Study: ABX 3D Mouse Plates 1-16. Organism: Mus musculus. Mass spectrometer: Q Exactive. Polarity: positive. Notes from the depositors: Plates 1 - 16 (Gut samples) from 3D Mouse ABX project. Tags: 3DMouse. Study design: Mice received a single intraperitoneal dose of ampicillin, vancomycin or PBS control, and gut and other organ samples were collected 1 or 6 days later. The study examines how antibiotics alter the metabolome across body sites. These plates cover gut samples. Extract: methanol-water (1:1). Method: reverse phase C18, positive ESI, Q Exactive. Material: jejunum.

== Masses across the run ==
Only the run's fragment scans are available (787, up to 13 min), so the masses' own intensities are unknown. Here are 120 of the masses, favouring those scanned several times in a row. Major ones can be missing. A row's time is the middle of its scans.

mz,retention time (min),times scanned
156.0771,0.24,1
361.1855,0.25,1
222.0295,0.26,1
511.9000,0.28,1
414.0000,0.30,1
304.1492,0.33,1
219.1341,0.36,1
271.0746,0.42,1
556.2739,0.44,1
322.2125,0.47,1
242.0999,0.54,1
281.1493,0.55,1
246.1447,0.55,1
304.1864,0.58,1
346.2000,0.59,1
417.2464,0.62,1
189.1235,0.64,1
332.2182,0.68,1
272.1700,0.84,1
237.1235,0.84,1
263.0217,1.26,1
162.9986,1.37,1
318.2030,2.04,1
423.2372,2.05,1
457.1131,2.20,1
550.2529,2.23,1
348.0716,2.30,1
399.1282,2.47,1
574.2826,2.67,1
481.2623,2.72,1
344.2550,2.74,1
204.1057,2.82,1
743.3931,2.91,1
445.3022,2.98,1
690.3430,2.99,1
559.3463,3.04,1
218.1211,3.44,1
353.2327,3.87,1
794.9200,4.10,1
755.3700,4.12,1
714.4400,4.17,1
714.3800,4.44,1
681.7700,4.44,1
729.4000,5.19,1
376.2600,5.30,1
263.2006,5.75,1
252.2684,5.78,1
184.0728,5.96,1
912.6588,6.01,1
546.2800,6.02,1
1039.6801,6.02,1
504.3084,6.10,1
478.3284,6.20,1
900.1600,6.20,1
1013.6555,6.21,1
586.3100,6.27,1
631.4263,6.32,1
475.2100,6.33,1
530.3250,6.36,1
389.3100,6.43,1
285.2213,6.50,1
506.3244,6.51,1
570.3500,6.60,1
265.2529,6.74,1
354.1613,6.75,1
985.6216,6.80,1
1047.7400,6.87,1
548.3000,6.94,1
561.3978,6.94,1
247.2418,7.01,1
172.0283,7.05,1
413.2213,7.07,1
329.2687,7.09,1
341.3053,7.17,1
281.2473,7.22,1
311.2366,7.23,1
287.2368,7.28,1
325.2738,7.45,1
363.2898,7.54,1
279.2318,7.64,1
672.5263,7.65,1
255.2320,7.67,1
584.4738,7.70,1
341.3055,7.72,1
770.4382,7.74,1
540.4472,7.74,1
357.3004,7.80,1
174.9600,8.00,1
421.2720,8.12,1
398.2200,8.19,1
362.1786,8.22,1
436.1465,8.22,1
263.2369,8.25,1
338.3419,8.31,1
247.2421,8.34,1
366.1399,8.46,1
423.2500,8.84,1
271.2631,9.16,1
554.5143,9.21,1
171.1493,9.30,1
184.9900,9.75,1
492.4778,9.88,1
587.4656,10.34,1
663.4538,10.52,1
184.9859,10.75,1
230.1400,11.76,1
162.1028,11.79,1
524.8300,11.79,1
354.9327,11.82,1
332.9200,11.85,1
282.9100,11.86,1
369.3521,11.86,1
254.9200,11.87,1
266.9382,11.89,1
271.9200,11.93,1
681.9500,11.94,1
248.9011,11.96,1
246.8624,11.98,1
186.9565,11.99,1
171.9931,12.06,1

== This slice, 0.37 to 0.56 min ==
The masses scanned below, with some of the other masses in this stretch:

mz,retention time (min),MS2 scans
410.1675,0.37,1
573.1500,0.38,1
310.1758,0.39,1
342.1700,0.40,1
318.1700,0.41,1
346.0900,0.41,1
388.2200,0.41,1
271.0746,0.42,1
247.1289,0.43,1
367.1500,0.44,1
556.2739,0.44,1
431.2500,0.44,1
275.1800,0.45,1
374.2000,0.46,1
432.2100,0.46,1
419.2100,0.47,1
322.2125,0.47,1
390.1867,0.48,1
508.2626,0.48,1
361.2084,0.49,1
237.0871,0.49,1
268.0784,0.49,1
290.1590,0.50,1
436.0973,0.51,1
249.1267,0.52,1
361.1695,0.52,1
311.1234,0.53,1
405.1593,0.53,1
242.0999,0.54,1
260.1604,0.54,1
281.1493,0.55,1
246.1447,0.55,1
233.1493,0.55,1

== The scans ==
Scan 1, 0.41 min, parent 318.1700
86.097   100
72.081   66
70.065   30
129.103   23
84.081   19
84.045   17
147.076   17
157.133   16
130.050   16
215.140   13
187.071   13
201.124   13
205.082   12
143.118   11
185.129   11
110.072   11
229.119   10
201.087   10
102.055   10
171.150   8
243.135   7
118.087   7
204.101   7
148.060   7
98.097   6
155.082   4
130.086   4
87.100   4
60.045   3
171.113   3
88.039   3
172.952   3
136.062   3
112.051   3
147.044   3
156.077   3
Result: Low-mass fragments fit 171.150 C9H19N2O+, 143.118 C7H15N2O+, 130.050 C5H8NO3+, 129.103 C6H13N2O+, 118.087 C5H12NO2+, 110.072 C5H8N3+, 102.055 C4H8NO2+, 98.097 C6H12N+, 86.097 C5H12N+, 84.081 C5H10N+, 84.045 C4H6NO+, 72.081 C4H10N+, 70.065 C4H8N+. Possible markers: 86.097 (leucine or isoleucine immonium), 84.081 (lysine or pipecolate immonium), 84.045 (glutamate or glutamine fragment).

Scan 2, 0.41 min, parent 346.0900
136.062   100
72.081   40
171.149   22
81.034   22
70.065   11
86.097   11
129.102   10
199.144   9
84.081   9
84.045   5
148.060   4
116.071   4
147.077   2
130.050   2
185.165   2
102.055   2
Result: [M+H]+ of C11H16N5O6P; a weak lead is COP(=O)(O)OCC1OC(n2cnc3c(N)ncnc32)CC1O or something close to it.
Candidates for C11H16N5O6P [M+H]+, with the chance of each:
  13% COP(=O)(O)OCC1OC(n2cnc3c(N)ncnc32)CC1O
  13% COC1CC(n2cnc3c(N)ncnc32)OC1COP(=O)(O)O
  74% not listed
Peak formulas, by exact mass:
  m/z 70.065 C4H8N+
  m/z 72.081 C4H10N+
  m/z 81.034 C5H5O+
  m/z 84.045 C4H6NO+
  m/z 84.081 C5H10N+
  m/z 86.097 C5H12N+
  m/z 116.071 C5H10NO2+
  m/z 129.102 C6H13N2O+
  m/z 136.062 C5H6N5+

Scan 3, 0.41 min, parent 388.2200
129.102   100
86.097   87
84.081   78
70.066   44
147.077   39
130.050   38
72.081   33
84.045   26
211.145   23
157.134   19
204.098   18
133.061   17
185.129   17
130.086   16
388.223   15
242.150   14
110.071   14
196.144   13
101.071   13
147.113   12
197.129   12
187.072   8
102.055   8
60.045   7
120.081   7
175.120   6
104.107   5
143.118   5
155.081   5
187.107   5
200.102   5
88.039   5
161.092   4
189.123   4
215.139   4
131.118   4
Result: [M+H]+ of C16H29N5O6; a weak lead is Leu-Gln-Gln, CC(C)CC(N)C(=O)NC(CCC(N)=O)C(=O)NC(CCC(N)=O)C(=O)O or something close to it. A better scan would help confirm this.
Candidates for C16H29N5O6 [M+H]+, with the chance of each:
  15% Leu-Gln-Gln, CC(C)CC(N)C(=O)NC(CCC(N)=O)C(=O)NC(CCC(N)=O)C(=O)O
  85% not listed
Peak formulas, by exact mass:
  m/z 60.045 C2H6NO+
  m/z 70.066 C4H8N+
  m/z 72.081 C4H10N+
  m/z 84.045 C4H6NO+
  m/z 84.081 C5H10N+
  m/z 86.097 C5H12N+
  m/z 88.039 C3H6NO2+
  m/z 101.071 C4H9N2O+
  m/z 102.055 C4H8NO2+
  m/z 104.107 C5H14NO+
  m/z 110.071 C5H8N3+
  m/z 120.081 C8H10N+
  m/z 129.102 C6H13N2O+
  m/z 130.050 C5H8NO3+
  m/z 130.086 C6H12NO2+
  m/z 131.118 C6H15N2O+
  m/z 133.061 C4H9N2O3+
  m/z 143.118 C7H15N2O+
  m/z 147.077 C5H11N2O3+
  m/z 147.113 C6H15N2O2+
  m/z 155.081 C7H11N2O2+
  m/z 157.134 C8H17N2O+
  m/z 161.092 C6H13N2O3+
  m/z 175.120 C6H15N4O2+
  m/z 185.129 C9H17N2O2+
  m/z 187.072 C7H11N2O4+
  m/z 187.107 C8H15N2O3+
  m/z 189.123 C8H17N2O3+
  m/z 196.144 C10H18N3O+
  m/z 197.129 C10H17N2O2+
  m/z 204.098 C7H14N3O4+
  m/z 211.145 C11H19N2O2+
  m/z 215.139 C10H19N2O3+
  m/z 242.150 C11H20N3O3+
  m/z 388.223 precursor

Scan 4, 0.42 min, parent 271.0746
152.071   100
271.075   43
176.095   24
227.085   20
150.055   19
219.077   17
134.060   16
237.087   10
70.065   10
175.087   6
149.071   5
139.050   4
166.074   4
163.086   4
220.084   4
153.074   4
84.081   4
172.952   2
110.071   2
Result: Tentatively Cc1ncc(CO)c(C2NC(C(=O)O)CS2)c1O (C11H14N2O4S, [M+H]+).
Candidates for C11H14N2O4S [M+H]+, with the chance of each:
  54% Cc1ncc(CO)c(C2NC(C(=O)O)CS2)c1O
  7% Cc1ncc(CO)c(C=NC(CS)C(=O)O)c1O (in silico)
  39% not listed
Peak formulas, by exact mass:
  m/z 70.065 C4H8N+
  m/z 134.060 C8H8NO+
  m/z 139.050 C6H7N2O2+
  m/z 149.071 C8H9N2O+
  m/z 150.055 C8H8NO2+
  m/z 152.071 C8H10NO2+
  m/z 163.086 C9H11N2O+
  m/z 175.087 C10H11N2O+ loss of CH4O3S
  m/z 176.095 C10H12N2O+•
  m/z 219.077 C11H11N2O3+
  m/z 227.085 C10H15N2O2S+ loss of CO2
  m/z 237.087 C11H13N2O4+ loss of H2S
  m/z 271.075 precursor

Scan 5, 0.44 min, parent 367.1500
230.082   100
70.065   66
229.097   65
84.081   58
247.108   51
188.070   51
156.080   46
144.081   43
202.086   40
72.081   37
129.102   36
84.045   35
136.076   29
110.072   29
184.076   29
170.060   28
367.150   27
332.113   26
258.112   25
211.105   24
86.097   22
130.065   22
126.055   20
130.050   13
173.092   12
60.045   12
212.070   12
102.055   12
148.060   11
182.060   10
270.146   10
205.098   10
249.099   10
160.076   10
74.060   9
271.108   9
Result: Tentatively Tryptophan 2-C-mannoside, NC(Cc1c(C2OC(CO)C(O)C(O)C2O)[nH]c2ccccc12)C(=O)O (C17H22N2O7, [M+H]+).
Candidates for C17H22N2O7 [M+H]+, with the chance of each:
  52% Tryptophan 2-C-mannoside, NC(Cc1c(C2OC(CO)C(O)C(O)C2O)[nH]c2ccccc12)C(=O)O
  12% 1-beta-D-Glucopyranosyl-L-tryptophan, NC(Cc1cn(C2OC(CO)C(O)C(O)C2O)c2ccccc12)C(=O)O
  7% O=C(O)C1Cc2c([nH]c3ccccc23)C(C(O)C(O)C(O)C(O)CO)N1
  3% NC(Cc1c[nH]c2ccccc12)C(=O)OC1C(O)OC(CO)C(O)C1O
  26% not listed
Peak formulas, by exact mass:
  m/z 60.045 C2H6NO+
  m/z 70.065 C4H8N+
  m/z 72.081 C4H10N+
  m/z 74.060 C3H8NO+
  m/z 84.045 C4H6NO+
  m/z 84.081 C5H10N+
  m/z 86.097 C5H12N+
  m/z 102.055 C4H8NO2+
  m/z 126.055 C6H8NO2+
  m/z 129.102 C6H13N2O+
  m/z 130.050 C5H8NO3+
  m/z 130.065 C9H8N+
  m/z 136.076 C8H10NO+
  m/z 144.081 C10H10N+
  m/z 148.060 C5H10NO4+
  m/z 160.076 C10H10NO+
  m/z 170.060 C11H8NO+
  m/z 173.092 C7H13N2O3+
  m/z 182.060 C12H8NO+
  m/z 184.076 C12H10NO+
  m/z 188.070 C11H10NO2+
  m/z 202.086 C12H12NO2+
  m/z 205.098 C11H13N2O2+
  m/z 229.097 C13H13N2O2+
  m/z 230.082 C13H12NO3+
  m/z 247.108 C13H15N2O3+
  m/z 258.112 C15H16NO3+
  m/z 270.146 C14H22O5+•
  m/z 271.108 C15H15N2O3+
  m/z 332.113 C17H18NO6+ loss of H2O + NH3
  m/z 367.150 precursor

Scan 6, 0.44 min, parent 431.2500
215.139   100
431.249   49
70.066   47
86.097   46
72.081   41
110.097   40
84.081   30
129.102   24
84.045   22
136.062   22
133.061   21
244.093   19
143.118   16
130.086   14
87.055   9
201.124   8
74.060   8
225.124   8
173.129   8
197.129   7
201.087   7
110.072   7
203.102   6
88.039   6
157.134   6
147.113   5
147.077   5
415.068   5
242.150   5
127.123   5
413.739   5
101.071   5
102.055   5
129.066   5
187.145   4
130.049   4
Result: Low-mass fragments fit 157.134 C8H17N2O+, 147.113 C6H15N2O2+, 147.077 C5H11N2O3+, 143.118 C7H15N2O+, 110.097 C7H12N+, 88.039 C3H6NO2+, 87.055 C3H7N2O+, 86.097 C5H12N+, 84.081 C5H10N+, 84.045 C4H6NO+, 74.060 C3H8NO+, 72.081 C4H10N+, 70.066 C4H8N+. Possible markers: 86.097 (leucine or isoleucine immonium), 84.081 (lysine or pipecolate immonium), 84.045 (glutamate or glutamine fragment). Formula candidates: C19H35N4O7+, score 0.29.

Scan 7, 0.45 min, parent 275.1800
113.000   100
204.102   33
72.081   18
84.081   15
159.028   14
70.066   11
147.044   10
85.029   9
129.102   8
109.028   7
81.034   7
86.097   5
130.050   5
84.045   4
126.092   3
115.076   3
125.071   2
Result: Best ion formula, uncertain: C12H24N3O4+. The selected precursor is its M+1 isotope peak.

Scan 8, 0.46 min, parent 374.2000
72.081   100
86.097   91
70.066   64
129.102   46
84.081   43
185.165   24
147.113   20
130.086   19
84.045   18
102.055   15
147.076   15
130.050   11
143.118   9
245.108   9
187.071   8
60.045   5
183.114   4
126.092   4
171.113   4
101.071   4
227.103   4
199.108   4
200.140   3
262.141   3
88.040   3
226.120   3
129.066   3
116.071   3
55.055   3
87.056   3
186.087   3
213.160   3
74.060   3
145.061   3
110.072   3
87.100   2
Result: Low-mass fragments fit 147.113 C6H15N2O2+, 147.076 C5H11N2O3+, 143.118 C7H15N2O+, 130.050 C5H8NO3+, 129.102 C6H13N2O+, 102.055 C4H8NO2+, 86.097 C5H12N+, 84.081 C5H10N+, 84.045 C4H6NO+, 72.081 C4H10N+, 70.066 C4H8N+. Possible markers: 86.097 (leucine or isoleucine immonium), 84.081 (lysine or pipecolate immonium), 84.045 (glutamate or glutamine fragment).

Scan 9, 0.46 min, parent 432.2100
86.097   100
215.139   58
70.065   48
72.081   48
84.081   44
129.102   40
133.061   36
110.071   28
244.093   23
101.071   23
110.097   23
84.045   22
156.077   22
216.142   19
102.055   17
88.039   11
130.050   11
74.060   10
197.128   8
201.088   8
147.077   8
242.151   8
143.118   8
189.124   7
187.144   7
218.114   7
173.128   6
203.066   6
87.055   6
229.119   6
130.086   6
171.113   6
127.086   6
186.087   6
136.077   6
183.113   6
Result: Ion C17H30N5O8+, likely [M+H]+ of C17H29N5O8; structure open. A better scan would help confirm this.
Candidates for C17H29N5O8 [M+H]+, with the chance of each:
  15% CC(NC(=O)C(CCC(N)=O)NC(=O)C(N)CC(=O)O)C(=O)NC(C(=O)O)C(C)C (in silico)
  85% not listed
Peak formulas, by exact mass:
  m/z 70.065 C4H8N+
  m/z 72.081 C4H10N+
  m/z 74.060 C3H8NO+
  m/z 84.045 C4H6NO+
  m/z 84.081 C5H10N+
  m/z 86.097 C5H12N+
  m/z 87.055 C3H7N2O+
  m/z 88.039 C3H6NO2+
  m/z 101.071 C4H9N2O+
  m/z 102.055 C4H8NO2+
  m/z 110.071 C5H8N3+
  m/z 110.097 C7H12N+
  m/z 127.086 C6H11N2O+
  m/z 129.102 C6H13N2O+
  m/z 130.050 C5H8NO3+
  m/z 130.086 C6H12NO2+
  m/z 133.061 C4H9N2O3+
  m/z 143.118 C7H15N2O+
  m/z 147.077 C5H11N2O3+
  m/z 156.077 C6H10N3O2+
  m/z 171.113 C8H15N2O2+
  m/z 173.128 C8H17N2O2+
  m/z 183.113 C9H15N2O2+
  m/z 186.087 C7H12N3O3+
  m/z 187.144 C9H19N2O2+
  m/z 189.124 C8H17N2O3+
  m/z 197.128 C10H17N2O2+
  m/z 203.066 C7H11N2O5+
  m/z 215.139 C10H19N2O3+
  m/z 218.114 C8H16N3O4+
  m/z 229.119 C10H17N2O4+
  m/z 242.151 C11H20N3O3+
  m/z 244.093 C9H14N3O5+

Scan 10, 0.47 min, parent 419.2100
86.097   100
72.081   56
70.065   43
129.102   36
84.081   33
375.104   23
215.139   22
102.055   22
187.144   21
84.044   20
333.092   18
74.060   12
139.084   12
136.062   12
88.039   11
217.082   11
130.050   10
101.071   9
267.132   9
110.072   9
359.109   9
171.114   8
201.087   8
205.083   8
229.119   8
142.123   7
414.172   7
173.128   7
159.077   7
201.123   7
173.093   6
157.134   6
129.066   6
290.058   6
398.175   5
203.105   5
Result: Low-mass fragments fit 159.077 C6H11N2O3+, 157.134 C8H17N2O+, 136.062 C5H6N5+, 130.050 C5H8NO3+, 129.066 C5H9N2O2+, 102.055 C4H8NO2+, 101.071 C4H9N2O+, 88.039 C3H6NO2+, 86.097 C5H12N+, 84.081 C5H10N+, 84.044 C4H6NO+, 74.060 C3H8NO+, 72.081 C4H10N+, 70.065 C4H8N+. Possible markers: 86.097 (leucine or isoleucine immonium), 84.081 (lysine or pipecolate immonium), 84.044 (glutamate or glutamine fragment).

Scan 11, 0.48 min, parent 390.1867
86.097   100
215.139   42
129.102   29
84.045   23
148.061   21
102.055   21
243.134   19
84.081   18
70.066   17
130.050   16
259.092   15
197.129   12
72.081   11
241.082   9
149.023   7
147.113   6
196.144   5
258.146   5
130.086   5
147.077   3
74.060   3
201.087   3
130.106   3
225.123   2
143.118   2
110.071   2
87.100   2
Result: [M+H]+ of C16H27N3O8; a weak lead is Leu-Glu-Glu, CC(C)CC(N)C(=O)NC(CCC(=O)O)C(=O)NC(CCC(=O)O)C(=O)O or something close to it. Likely class: Polypeptides.
Candidates for C16H27N3O8 [M+H]+, with the chance of each:
  40% Leu-Glu-Glu, CC(C)CC(N)C(=O)NC(CCC(=O)O)C(=O)NC(CCC(=O)O)C(=O)O
  6% Ile-Glu-Glu, CCC(C)C(N)C(=O)NC(CCC(=O)O)C(=O)NC(CCC(=O)O)C(=O)O
  54% not listed
Peak formulas, by exact mass:
  m/z 70.066 C4H8N+
  m/z 72.081 C4H10N+
  m/z 84.045 C4H6NO+
  m/z 84.081 C5H10N+
  m/z 86.097 C5H12N+
  m/z 102.055 C4H8NO2+
  m/z 129.102 C6H13N2O+
  m/z 130.050 C5H8NO3+
  m/z 130.086 C6H12NO2+
  m/z 147.113 C6H15N2O2+
  m/z 148.061 C5H10NO4+
  m/z 149.023 C8H5O3+
  m/z 196.144 C10H18N3O+
  m/z 197.129 C10H17N2O2+
  m/z 215.139 C10H19N2O3+
  m/z 241.082 C10H13N2O5+
  m/z 243.134 C11H19N2O4+
  m/z 258.146 C11H20N3O4+
  m/z 259.092 C10H15N2O6+

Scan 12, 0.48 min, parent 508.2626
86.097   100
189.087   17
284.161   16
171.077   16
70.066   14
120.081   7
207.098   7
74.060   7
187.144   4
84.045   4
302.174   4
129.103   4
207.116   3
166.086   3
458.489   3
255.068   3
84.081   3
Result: Ion C20H38N5O10+, likely [M+H]+ of C20H37N5O10; structure open.
Peak formulas, by exact mass:
  m/z 70.066 C4H8N+
  m/z 74.060 C3H8NO+
  m/z 86.097 C5H12N+
  m/z 120.081 C8H10N+
  m/z 171.077 C7H11N2O3+
  m/z 187.144 C9H19N2O2+
  m/z 189.087 C7H13N2O4+
  m/z 207.098 C7H15N2O5+
  m/z 284.161 C13H22N3O4+

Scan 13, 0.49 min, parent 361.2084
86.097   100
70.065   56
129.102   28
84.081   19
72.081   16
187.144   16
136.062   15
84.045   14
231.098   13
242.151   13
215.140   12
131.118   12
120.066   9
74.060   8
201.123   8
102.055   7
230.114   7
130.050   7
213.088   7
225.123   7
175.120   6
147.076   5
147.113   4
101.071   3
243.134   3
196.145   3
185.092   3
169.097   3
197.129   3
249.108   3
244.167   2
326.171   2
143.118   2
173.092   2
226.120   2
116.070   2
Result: [M+H]+ of C15H28N4O6; a weak lead is Leu-Gln-Thr, CC(C)CC(N)C(=O)NC(CCC(N)=O)C(=O)NC(C(=O)O)C(C)O or something close to it.
Candidates for C15H28N4O6 [M+H]+, with the chance of each:
  33% Leu-Gln-Thr, CC(C)CC(N)C(=O)NC(CCC(N)=O)C(=O)NC(C(=O)O)C(C)O
  5% Leu-Thr-Gln, CC(C)CC(N)C(=O)NC(C(=O)NC(CCC(N)=O)C(=O)O)C(C)O
  5% Ile-Gln-Thr, CCC(C)C(N)C(=O)NC(CCC(N)=O)C(=O)NC(C(=O)O)C(C)O
  57% not listed
Peak formulas, by exact mass:
  m/z 70.065 C4H8N+
  m/z 72.081 C4H10N+
  m/z 74.060 C3H8NO+
  m/z 84.045 C4H6NO+
  m/z 84.081 C5H10N+
  m/z 86.097 C5H12N+
  m/z 102.055 C4H8NO2+
  m/z 120.066 C4H10NO3+
  m/z 129.102 C6H13N2O+
  m/z 130.050 C5H8NO3+
  m/z 131.118 C6H15N2O+
  m/z 147.076 C5H11N2O3+
  m/z 175.120 C6H15N4O2+
  m/z 187.144 C9H19N2O2+
  m/z 201.123 C9H17N2O3+
  m/z 213.088 C9H13N2O4+
  m/z 215.140 C10H19N2O3+
  m/z 225.123 C11H17N2O3+
  m/z 230.114 C9H16N3O4+
  m/z 231.098 C9H15N2O5+
  m/z 242.151 C11H20N3O3+

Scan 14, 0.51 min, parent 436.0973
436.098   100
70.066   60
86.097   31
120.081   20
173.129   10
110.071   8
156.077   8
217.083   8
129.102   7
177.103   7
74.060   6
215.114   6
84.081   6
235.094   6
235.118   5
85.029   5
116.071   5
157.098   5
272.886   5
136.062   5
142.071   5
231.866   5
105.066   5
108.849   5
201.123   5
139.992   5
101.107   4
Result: Best ion formula, uncertain: C16H19N3NaO10+. This ion alone may not settle the call.
Peak formulas, by exact mass:
  m/z 70.066 C4H8N+
  m/z 74.060 C3H8NO+
  m/z 84.081 C5H10N+
  m/z 85.029 C4H5O2+
  m/z 86.097 C5H12N+
  m/z 101.107 C5H13N2+
  m/z 105.066 C3H9N2O2+
  m/z 110.071 C5H8N3+
  m/z 116.071 C5H10NO2+
  m/z 120.081 C8H10N+
  m/z 129.102 C6H13N2O+
  m/z 156.077 C6H10N3O2+
  m/z 157.098 C7H13N2O2+
  m/z 177.103 C10H13N2O+
  m/z 217.083 C8H13N2O5+
  m/z 235.094 C11H16NaO4+
  m/z 436.098 precursor

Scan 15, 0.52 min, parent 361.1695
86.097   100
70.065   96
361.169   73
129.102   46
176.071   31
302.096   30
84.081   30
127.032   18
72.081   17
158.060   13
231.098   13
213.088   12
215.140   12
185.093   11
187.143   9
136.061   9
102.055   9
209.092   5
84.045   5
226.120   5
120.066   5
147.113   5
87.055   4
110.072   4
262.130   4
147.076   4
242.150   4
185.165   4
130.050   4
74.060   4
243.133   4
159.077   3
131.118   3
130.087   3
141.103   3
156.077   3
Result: Losses from the precursor: C3H9N to 302.096. Low-mass fragments fit 102.055 C4H8NO2+, 86.097 C5H12N+, 84.081 C5H10N+, 84.045 C4H6NO+, 72.081 C4H10N+, 70.065 C4H8N+. Possible markers: 86.097 (leucine or isoleucine immonium), 84.081 (lysine or pipecolate immonium), 70.065 (proline immonium).

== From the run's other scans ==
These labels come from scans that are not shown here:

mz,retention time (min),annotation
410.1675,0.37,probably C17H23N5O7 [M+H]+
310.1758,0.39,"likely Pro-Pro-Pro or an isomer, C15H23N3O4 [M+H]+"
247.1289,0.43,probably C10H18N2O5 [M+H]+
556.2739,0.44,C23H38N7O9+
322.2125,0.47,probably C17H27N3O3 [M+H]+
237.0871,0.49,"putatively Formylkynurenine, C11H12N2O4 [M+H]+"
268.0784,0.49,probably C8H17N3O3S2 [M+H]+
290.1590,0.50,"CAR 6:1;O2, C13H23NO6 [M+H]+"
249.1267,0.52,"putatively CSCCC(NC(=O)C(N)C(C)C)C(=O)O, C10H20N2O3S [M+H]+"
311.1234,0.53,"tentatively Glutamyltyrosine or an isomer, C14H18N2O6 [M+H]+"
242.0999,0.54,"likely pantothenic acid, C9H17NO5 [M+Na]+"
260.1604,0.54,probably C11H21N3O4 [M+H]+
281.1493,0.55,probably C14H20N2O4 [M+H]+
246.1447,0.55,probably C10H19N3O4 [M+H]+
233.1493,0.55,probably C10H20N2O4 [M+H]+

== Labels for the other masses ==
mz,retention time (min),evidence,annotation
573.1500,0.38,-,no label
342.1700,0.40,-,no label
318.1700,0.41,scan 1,no label
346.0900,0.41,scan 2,"tentatively COP(=O)(O)OCC1OC(n2cnc3c(N)ncnc32)CC1O or an isomer, C11H16N5O6P [M+H]+"
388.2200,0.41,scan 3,"tentatively Leu-Gln-Gln or an isomer, C16H29N5O6 [M+H]+"
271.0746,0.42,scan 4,"tentatively Cc1ncc(CO)c(C2NC(C(=O)O)CS2)c1O, C11H14N2O4S [M+H]+"
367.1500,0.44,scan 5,"tentatively Tryptophan 2-C-mannoside, C17H22N2O7 [M+H]+"
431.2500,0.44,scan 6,no label
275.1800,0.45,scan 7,perhaps an isotope peak of C12H24N3O4+
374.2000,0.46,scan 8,no label
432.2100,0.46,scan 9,probably C17H29N5O8 [M+H]+
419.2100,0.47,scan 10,no label
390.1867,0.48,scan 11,"tentatively Leu-Glu-Glu or an isomer, C16H27N3O8 [M+H]+"
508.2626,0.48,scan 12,probably C20H37N5O10 [M+H]+
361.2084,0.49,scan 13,"tentatively Leu-Gln-Thr or an isomer, C15H28N4O6 [M+H]+"
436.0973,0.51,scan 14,tentatively C16H19N3NaO10+
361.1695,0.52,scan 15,no label
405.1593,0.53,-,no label